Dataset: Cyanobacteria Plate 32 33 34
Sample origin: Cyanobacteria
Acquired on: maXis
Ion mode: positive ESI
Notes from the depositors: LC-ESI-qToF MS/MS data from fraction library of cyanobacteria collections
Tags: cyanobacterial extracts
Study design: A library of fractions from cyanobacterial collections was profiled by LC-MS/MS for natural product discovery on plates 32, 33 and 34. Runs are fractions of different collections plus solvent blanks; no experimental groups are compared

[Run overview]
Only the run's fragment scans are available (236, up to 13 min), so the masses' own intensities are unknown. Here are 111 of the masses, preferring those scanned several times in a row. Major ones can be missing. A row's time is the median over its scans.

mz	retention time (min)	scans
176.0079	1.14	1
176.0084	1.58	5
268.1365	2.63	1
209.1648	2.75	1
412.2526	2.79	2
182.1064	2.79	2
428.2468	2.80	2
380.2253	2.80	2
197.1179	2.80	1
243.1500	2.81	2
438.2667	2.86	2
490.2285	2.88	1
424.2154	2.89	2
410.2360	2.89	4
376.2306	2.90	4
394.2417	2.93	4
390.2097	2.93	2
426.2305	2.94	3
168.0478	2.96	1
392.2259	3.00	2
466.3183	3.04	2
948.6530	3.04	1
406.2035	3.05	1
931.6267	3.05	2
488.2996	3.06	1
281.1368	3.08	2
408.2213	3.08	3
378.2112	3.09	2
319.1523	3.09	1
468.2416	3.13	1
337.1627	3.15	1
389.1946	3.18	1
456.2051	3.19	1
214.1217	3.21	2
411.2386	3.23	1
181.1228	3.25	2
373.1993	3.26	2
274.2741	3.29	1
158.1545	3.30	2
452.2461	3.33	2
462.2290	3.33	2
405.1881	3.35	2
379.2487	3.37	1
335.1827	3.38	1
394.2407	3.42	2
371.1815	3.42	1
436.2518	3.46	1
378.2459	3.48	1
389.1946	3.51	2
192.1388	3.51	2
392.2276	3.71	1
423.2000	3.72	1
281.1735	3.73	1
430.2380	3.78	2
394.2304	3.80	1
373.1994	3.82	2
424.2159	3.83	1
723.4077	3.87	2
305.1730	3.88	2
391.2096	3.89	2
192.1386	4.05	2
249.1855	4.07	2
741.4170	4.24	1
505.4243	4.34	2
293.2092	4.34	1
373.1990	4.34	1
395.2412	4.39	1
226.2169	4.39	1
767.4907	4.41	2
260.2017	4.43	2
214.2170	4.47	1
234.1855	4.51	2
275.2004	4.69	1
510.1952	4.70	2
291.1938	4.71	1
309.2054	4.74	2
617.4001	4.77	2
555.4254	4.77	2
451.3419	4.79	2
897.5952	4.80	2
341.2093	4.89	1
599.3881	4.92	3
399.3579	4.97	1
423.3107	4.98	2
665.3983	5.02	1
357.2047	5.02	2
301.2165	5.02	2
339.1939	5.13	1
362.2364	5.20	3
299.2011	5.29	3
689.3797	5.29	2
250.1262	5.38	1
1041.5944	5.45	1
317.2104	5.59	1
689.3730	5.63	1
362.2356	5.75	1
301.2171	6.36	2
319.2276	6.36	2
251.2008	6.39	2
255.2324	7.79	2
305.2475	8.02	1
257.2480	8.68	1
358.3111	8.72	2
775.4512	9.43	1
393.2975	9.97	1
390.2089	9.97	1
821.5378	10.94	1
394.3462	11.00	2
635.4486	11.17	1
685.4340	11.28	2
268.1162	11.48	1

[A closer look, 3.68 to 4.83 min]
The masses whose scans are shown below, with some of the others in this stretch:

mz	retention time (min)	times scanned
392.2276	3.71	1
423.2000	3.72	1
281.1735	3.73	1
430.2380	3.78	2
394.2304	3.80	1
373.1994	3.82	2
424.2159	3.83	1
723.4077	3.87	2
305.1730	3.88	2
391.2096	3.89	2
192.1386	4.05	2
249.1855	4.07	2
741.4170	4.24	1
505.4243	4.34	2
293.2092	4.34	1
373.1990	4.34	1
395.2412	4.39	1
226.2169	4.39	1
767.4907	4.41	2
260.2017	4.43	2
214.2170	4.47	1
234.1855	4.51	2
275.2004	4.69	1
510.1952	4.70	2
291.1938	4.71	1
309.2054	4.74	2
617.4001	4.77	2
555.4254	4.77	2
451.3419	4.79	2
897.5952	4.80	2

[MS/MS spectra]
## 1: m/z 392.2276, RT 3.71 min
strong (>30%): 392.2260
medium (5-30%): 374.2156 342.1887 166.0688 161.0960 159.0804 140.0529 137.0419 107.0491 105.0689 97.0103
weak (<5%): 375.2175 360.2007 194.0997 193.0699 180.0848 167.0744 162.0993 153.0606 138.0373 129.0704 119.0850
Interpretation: Best ion formula, uncertain: C22H34NO3S+. Confidence 0.70.
Peak formulas, by exact mass: m/z 97.0103 C5H5S+; m/z 105.0689 C8H9+; m/z 107.0491 C7H7O+; m/z 119.0850 C9H11+; m/z 129.0704 C10H9+; m/z 137.0419 C8H9S+; m/z 138.0373 C7H8NS+; m/z 140.0529 C7H10NS+; m/z 153.0606 C8H11NS+•; m/z 159.0804 C11H11O+; m/z 161.0960 C11H13O+; m/z 166.0688 C9H12NS+; m/z 180.0848 C10H14NS+; m/z 194.0997 C11H16NS+ (C11H18O3 lost); m/z 342.1887 C21H28NOS+; m/z 360.2007 C21H30NO2S+ (CH4O lost); m/z 374.2156 C22H32NO2S+ (H2O lost); m/z 392.2260 C22H34NO3S+ precursor

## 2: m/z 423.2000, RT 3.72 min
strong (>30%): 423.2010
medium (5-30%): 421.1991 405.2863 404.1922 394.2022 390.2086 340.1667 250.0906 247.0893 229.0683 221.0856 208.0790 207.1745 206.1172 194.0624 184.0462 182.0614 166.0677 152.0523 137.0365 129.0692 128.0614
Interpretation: Composition C20H32NaO8+; not identified further. Another ion of the same compound would help confirm this.

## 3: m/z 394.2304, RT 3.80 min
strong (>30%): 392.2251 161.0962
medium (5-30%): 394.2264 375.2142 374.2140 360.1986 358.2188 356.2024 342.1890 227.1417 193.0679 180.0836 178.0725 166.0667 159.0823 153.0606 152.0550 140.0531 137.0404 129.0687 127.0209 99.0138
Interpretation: No confident match or formula.

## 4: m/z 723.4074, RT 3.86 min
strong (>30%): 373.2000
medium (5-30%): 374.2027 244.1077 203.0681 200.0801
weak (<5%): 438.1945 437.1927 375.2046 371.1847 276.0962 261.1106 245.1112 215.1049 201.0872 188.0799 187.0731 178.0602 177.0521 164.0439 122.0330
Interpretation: Composition C40H60NaO10+; not identified further. Confidence 0.97.
Peak formulas, by exact mass: m/z 201.0872 C11H14NaO2+; m/z 203.0681 C10H12NaO3+

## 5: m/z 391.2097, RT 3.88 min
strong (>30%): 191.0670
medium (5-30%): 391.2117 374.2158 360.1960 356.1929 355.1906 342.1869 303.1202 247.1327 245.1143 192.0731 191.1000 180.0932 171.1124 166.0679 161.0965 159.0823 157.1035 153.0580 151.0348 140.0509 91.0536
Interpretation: Low-mass fragments fit 91.0536 C7H7+.

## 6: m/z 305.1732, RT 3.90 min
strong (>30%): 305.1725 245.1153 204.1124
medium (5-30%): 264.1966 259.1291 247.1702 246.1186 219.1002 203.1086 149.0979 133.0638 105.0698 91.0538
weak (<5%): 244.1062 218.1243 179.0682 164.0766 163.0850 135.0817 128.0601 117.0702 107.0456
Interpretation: Low-mass fragments fit 105.0698 C8H9+, 91.0538 C7H7+.

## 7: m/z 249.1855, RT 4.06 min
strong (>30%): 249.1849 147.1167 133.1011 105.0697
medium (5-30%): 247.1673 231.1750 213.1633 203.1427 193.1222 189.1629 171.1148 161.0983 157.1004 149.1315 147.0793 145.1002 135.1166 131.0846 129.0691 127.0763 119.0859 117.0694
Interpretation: Composition C16H25O2+; not identified further. Confidence 1.00.
Peak formulas, by exact mass: m/z 105.0697 C8H9+ (C8H16O2 lost); m/z 117.0694 C9H9+ (C7H16O2 lost); m/z 119.0859 C9H11+ (C7H14O2 lost); m/z 127.0763 C7H11O2+ (C9H14 lost); m/z 129.0691 C10H9+; m/z 131.0846 C10H11+ (C6H14O2 lost); m/z 133.1011 C10H13+ (C6H12O2 lost); m/z 135.1166 C10H15+ (C6H10O2 lost); m/z 145.1002 C11H13+ (C5H12O2 lost); m/z 147.0793 C10H11O+ (C6H14O lost); m/z 147.1167 C11H15+ (C5H10O2 lost); m/z 149.1315 C11H17+ (C5H8O2 lost); m/z 189.1629 C14H21+ (C2H4O2 lost); m/z 193.1222 C12H17O2+ (C4H8 lost); m/z 203.1427 C14H19O+ (C2H6O lost); m/z 213.1633 C16H21+ (2 H2O lost); m/z 231.1750 C16H23O+ (H2O lost); m/z 249.1849 C16H25O2+ precursor

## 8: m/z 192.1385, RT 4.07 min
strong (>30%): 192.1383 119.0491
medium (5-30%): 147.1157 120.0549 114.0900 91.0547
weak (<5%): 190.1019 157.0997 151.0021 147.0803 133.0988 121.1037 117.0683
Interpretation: Composition C12H18NO+; not identified further. Confidence 0.97. Likely class: Benzene and substituted derivatives. This scan alone may not settle the call.
Peak formulas, by exact mass: m/z 91.0547 C7H7+ (C5H11NO lost); m/z 119.0491 C8H7O+ (C4H11N lost); m/z 147.0803 C10H11O+ (C2H7N lost); m/z 147.1157 C11H15+ (CH3NO lost); m/z 192.1383 C12H18NO+ precursor

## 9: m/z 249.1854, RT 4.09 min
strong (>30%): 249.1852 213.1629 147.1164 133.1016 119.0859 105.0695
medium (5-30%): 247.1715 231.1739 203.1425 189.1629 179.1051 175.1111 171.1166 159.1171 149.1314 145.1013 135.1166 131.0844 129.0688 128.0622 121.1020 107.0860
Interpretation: Composition C16H25O2+; not identified further. Confidence 1.00.
Peak formulas, by exact mass: m/z 105.0695 C8H9+ (C8H16O2 lost); m/z 107.0860 C8H11+ (C8H14O2 lost); m/z 119.0859 C9H11+ (C7H14O2 lost); m/z 121.1020 C9H13+ (C7H12O2 lost); m/z 128.0622 C10H8+•; m/z 129.0688 C10H9+; m/z 131.0844 C10H11+ (C6H14O2 lost); m/z 133.1016 C10H13+ (C6H12O2 lost); m/z 135.1166 C10H15+ (C6H10O2 lost); m/z 145.1013 C11H13+ (C5H12O2 lost); m/z 147.1164 C11H15+ (C5H10O2 lost); m/z 149.1314 C11H17+ (C5H8O2 lost); m/z 159.1171 C12H15+ (C4H10O2 lost); m/z 171.1166 C13H15+; m/z 175.1111 C12H15O+ (C4H10O lost); m/z 189.1629 C14H21+ (C2H4O2 lost); m/z 203.1425 C14H19O+ (C2H6O lost); m/z 213.1629 C16H21+ (2 H2O lost); m/z 231.1739 C16H23O+ (H2O lost); m/z 249.1852 C16H25O2+ precursor

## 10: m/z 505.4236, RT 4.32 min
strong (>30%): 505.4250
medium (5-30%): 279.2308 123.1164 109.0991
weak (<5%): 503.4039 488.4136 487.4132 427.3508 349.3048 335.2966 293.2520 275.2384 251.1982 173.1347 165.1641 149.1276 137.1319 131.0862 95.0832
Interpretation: Best ion formula, uncertain: C32H57O4+. This scan alone may not settle the call.

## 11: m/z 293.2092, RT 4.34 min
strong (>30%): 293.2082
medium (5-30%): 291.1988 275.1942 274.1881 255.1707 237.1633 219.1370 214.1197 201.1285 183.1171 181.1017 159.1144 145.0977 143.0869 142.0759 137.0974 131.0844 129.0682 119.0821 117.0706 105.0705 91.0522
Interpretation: No annotation.

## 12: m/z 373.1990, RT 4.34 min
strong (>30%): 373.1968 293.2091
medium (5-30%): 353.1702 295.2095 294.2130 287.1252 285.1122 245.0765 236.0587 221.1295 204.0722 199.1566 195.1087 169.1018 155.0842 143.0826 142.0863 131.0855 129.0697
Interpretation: Best ion formula, uncertain: C20H30NaO5+.

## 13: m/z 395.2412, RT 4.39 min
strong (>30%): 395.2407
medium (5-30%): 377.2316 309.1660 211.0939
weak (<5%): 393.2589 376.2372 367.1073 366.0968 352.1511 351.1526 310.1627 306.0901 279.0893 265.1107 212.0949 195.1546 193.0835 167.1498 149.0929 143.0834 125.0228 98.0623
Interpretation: Best ion formula, uncertain: C20H36NaO6+. Confidence 0.75.
Peak formulas, by exact mass: m/z 125.0228 C6H5O3+; m/z 149.0929 C8H14NaO+; m/z 193.0835 C9H14NaO3+; m/z 211.0939 C9H16NaO4+ (C11H20O2 lost); m/z 309.1660 C15H26NaO5+ (C5H10O lost); m/z 377.2316 C20H34NaO5+ (H2O lost); m/z 395.2407 C20H36NaO6+ precursor
Chance of each structure for C20H36O6 [M+Na]+: Dolabriferol B, CCC(=O)C(C)C(O)C(C)C(=O)OC1C(C)C(CC)OC(O)(CC)C1C 0.10; not listed 0.90

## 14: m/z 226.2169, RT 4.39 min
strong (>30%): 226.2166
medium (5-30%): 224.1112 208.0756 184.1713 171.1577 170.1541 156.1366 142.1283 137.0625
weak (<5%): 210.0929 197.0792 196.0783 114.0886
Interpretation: Ion C14H28NO+, likely [M+H]+ of C14H27NO; structure open.

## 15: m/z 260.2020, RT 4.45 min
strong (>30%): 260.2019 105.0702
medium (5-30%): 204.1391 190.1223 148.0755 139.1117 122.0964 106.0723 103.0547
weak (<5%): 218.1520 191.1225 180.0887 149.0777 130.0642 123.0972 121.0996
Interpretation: Composition C17H26NO+; not identified further. Confidence 1.00. Likely class: Fatty Acyls.
Peak formulas, by exact mass: m/z 103.0547 C8H7+ (C9H19NO lost); m/z 105.0702 C8H9+ (C9H17NO lost); m/z 122.0964 C8H12N+ (C9H14O lost); m/z 139.1117 C9H15O+ (C8H11N lost); m/z 148.0755 C9H10NO+ (C8H16 lost); m/z 190.1223 C12H16NO+ (C5H10 lost); m/z 204.1391 C13H18NO+ (C4H8 lost); m/z 260.2019 C17H26NO+ precursor

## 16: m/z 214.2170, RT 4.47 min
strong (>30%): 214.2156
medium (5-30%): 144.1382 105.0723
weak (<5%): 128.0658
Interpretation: Ion C13H28NO+, likely [M+H]+ of C13H27NO; structure open. Confidence 0.85.
Peak formulas, by exact mass: m/z 144.1382 C8H18NO+ (C5H10 lost); m/z 214.2156 C13H28NO+ precursor

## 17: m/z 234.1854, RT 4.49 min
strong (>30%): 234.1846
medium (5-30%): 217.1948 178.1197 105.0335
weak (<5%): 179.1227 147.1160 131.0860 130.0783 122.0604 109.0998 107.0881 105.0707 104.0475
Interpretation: Ion C15H24NO+, likely [M+H]+ of C15H23NO; structure open. Confidence 0.94. Likely class: Benzene and substituted derivatives.
Peak formulas, by exact mass: m/z 105.0335 C7H5O+ (C8H19N lost); m/z 105.0707 C8H9+ (C7H15NO lost); m/z 122.0604 C7H8NO+ (C8H16 lost); m/z 130.0783 C10H10+•; m/z 131.0860 C10H11+ (C5H13NO lost); m/z 147.1160 C11H15+ (C4H9NO lost); m/z 234.1846 C15H24NO+ precursor
Chance of each structure for C15H23NO [M+H]+: N,N-dibutylbenzamide, CCCCN(CCCC)C(=O)c1ccccc1 0.51; not listed 0.49

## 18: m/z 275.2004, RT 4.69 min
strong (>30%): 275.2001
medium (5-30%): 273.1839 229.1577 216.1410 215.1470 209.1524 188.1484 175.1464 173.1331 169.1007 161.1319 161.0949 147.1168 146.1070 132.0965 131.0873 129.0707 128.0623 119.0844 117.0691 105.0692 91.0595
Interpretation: Best ion formula, uncertain: C18H27O2+. Confidence 0.82.
Peak formulas, by exact mass: m/z 105.0692 C8H9+ (C10H18O2 lost); m/z 117.0691 C9H9+ (C9H18O2 lost); m/z 119.0844 C9H11+ (C9H16O2 lost); m/z 128.0623 C10H8+•; m/z 129.0707 C10H9+ (C8H18O2 lost); m/z 147.1168 C11H15+ (C7H12O2 lost); m/z 161.0949 C11H13O+ (C7H14O lost); m/z 161.1319 C12H17+ (C6H10O2 lost); m/z 173.1331 C13H17+ (C5H10O2 lost); m/z 209.1524 C13H21O2+ (C5H6 lost); m/z 229.1577 C16H21O+ (C2H6O lost); m/z 275.2001 C18H27O2+ precursor

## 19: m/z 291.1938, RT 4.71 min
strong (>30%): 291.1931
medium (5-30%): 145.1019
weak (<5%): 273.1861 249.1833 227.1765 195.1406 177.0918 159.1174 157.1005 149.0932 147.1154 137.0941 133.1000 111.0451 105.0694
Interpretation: Best ion formula, uncertain: C18H27O3+. This scan alone may not settle the call. Confidence 0.75.
Peak formulas, by exact mass: m/z 105.0694 C8H9+ (C10H18O3 lost); m/z 111.0451 C6H7O2+ (C12H20O lost); m/z 145.1019 C11H13+ (C7H14O3 lost); m/z 157.1005 C12H13+ (C6H14O3 lost); m/z 159.1174 C12H15+ (C6H12O3 lost); m/z 177.0918 C11H13O2+ (C7H14O lost); m/z 249.1833 C16H25O2+ (C2H2O lost); m/z 273.1861 C18H25O2+ (H2O lost); m/z 291.1931 C18H27O3+ precursor

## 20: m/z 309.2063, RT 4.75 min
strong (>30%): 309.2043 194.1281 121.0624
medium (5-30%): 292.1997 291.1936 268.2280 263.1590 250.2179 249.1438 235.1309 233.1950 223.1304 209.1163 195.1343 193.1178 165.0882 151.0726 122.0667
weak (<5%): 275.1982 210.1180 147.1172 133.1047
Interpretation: Best ion formula, uncertain: C16H30NaO4+. Confidence 0.63.
Peak formulas, by exact mass: m/z 121.0624 C6H10NaO+ (C10H20O3 lost); m/z 147.1172 C11H15+; m/z 151.0726 C7H12NaO2+ (C9H18O2 lost); m/z 165.0882 C8H14NaO2+ (C8H16O2 lost); m/z 223.1304 C11H20NaO3+ (C5H10O lost); m/z 235.1309 C12H20NaO3+ (C4H10O lost); m/z 291.1936 C16H28NaO3+ (H2O lost); m/z 309.2043 C16H30NaO4+ precursor

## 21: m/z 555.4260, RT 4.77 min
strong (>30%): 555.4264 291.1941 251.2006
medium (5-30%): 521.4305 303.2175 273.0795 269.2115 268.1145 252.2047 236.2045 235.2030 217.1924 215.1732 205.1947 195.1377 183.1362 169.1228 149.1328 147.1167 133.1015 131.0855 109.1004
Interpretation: Low-mass fragments fit 169.1228 C10H17O2+, 149.1328 C11H17+, 147.1167 C11H15+, 133.1015 C10H13+, 131.0855 C10H11+, 109.1004 C8H13+.

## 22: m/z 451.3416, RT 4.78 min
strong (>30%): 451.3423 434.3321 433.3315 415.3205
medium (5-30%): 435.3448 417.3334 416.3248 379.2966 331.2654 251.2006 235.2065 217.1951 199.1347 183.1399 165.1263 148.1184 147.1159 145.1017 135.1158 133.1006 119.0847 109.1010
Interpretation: Composition C27H47O5+; not identified further. Confidence 0.98.
Peak formulas, by exact mass: m/z 109.1010 C8H13+; m/z 119.0847 C9H11+; m/z 133.1006 C10H13+; m/z 135.1158 C10H15+; m/z 145.1017 C11H13+; m/z 147.1159 C11H15+; m/z 165.1263 C11H17O+; m/z 217.1951 C16H25+; m/z 235.2065 C16H27O+; m/z 251.2006 C16H27O2+; m/z 415.3205 C27H43O3+ (2 H2O lost); m/z 433.3315 C27H45O4+ (H2O lost); m/z 451.3423 C27H47O5+ precursor

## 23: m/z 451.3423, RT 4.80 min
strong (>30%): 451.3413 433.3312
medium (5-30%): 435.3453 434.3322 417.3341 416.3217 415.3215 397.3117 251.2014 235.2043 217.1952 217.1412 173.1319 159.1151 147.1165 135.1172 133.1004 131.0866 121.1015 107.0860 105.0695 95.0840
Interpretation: Composition C27H47O5+; not identified further. Confidence 0.98.
Peak formulas, by exact mass: m/z 105.0695 C8H9+; m/z 107.0860 C8H11+; m/z 121.1015 C9H13+; m/z 133.1004 C10H13+; m/z 135.1172 C10H15+; m/z 147.1165 C11H15+; m/z 173.1319 C13H17+; m/z 217.1952 C16H25+; m/z 235.2043 C16H27O+; m/z 251.2014 C16H27O2+; m/z 397.3117 C27H41O2+ (3 H2O lost); m/z 415.3215 C27H43O3+ (2 H2O lost); m/z 433.3312 C27H45O4+ (H2O lost); m/z 451.3413 C27H47O5+ precursor

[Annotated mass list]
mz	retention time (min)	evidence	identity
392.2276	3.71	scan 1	tentatively C22H34NO3S+
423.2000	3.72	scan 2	probably C20H32NaO8+
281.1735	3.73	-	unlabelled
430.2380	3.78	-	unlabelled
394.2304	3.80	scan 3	unlabelled
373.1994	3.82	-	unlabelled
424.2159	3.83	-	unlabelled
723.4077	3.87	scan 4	C40H60NaO10+
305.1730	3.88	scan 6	unlabelled
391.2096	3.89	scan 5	unlabelled
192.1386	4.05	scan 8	probably C12H18NO+
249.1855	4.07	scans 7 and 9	C16H25O2+
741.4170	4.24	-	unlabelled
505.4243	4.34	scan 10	tentatively C32H57O4+
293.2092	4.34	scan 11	unlabelled
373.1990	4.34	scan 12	tentatively C20H30NaO5+
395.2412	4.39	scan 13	tentatively C20H36NaO6+
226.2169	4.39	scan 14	probably C14H27NO [M+H]+
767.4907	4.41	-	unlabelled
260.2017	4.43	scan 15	C17H26NO+
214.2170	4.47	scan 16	probably C13H27NO [M+H]+
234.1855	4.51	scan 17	probably C15H23NO [M+H]+
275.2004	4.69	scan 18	tentatively C18H27O2+
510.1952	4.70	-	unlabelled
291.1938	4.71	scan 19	tentatively C18H27O3+
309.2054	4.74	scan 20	tentatively C16H30NaO4+
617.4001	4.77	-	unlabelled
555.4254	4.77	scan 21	unlabelled
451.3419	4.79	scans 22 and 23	C27H47O5+
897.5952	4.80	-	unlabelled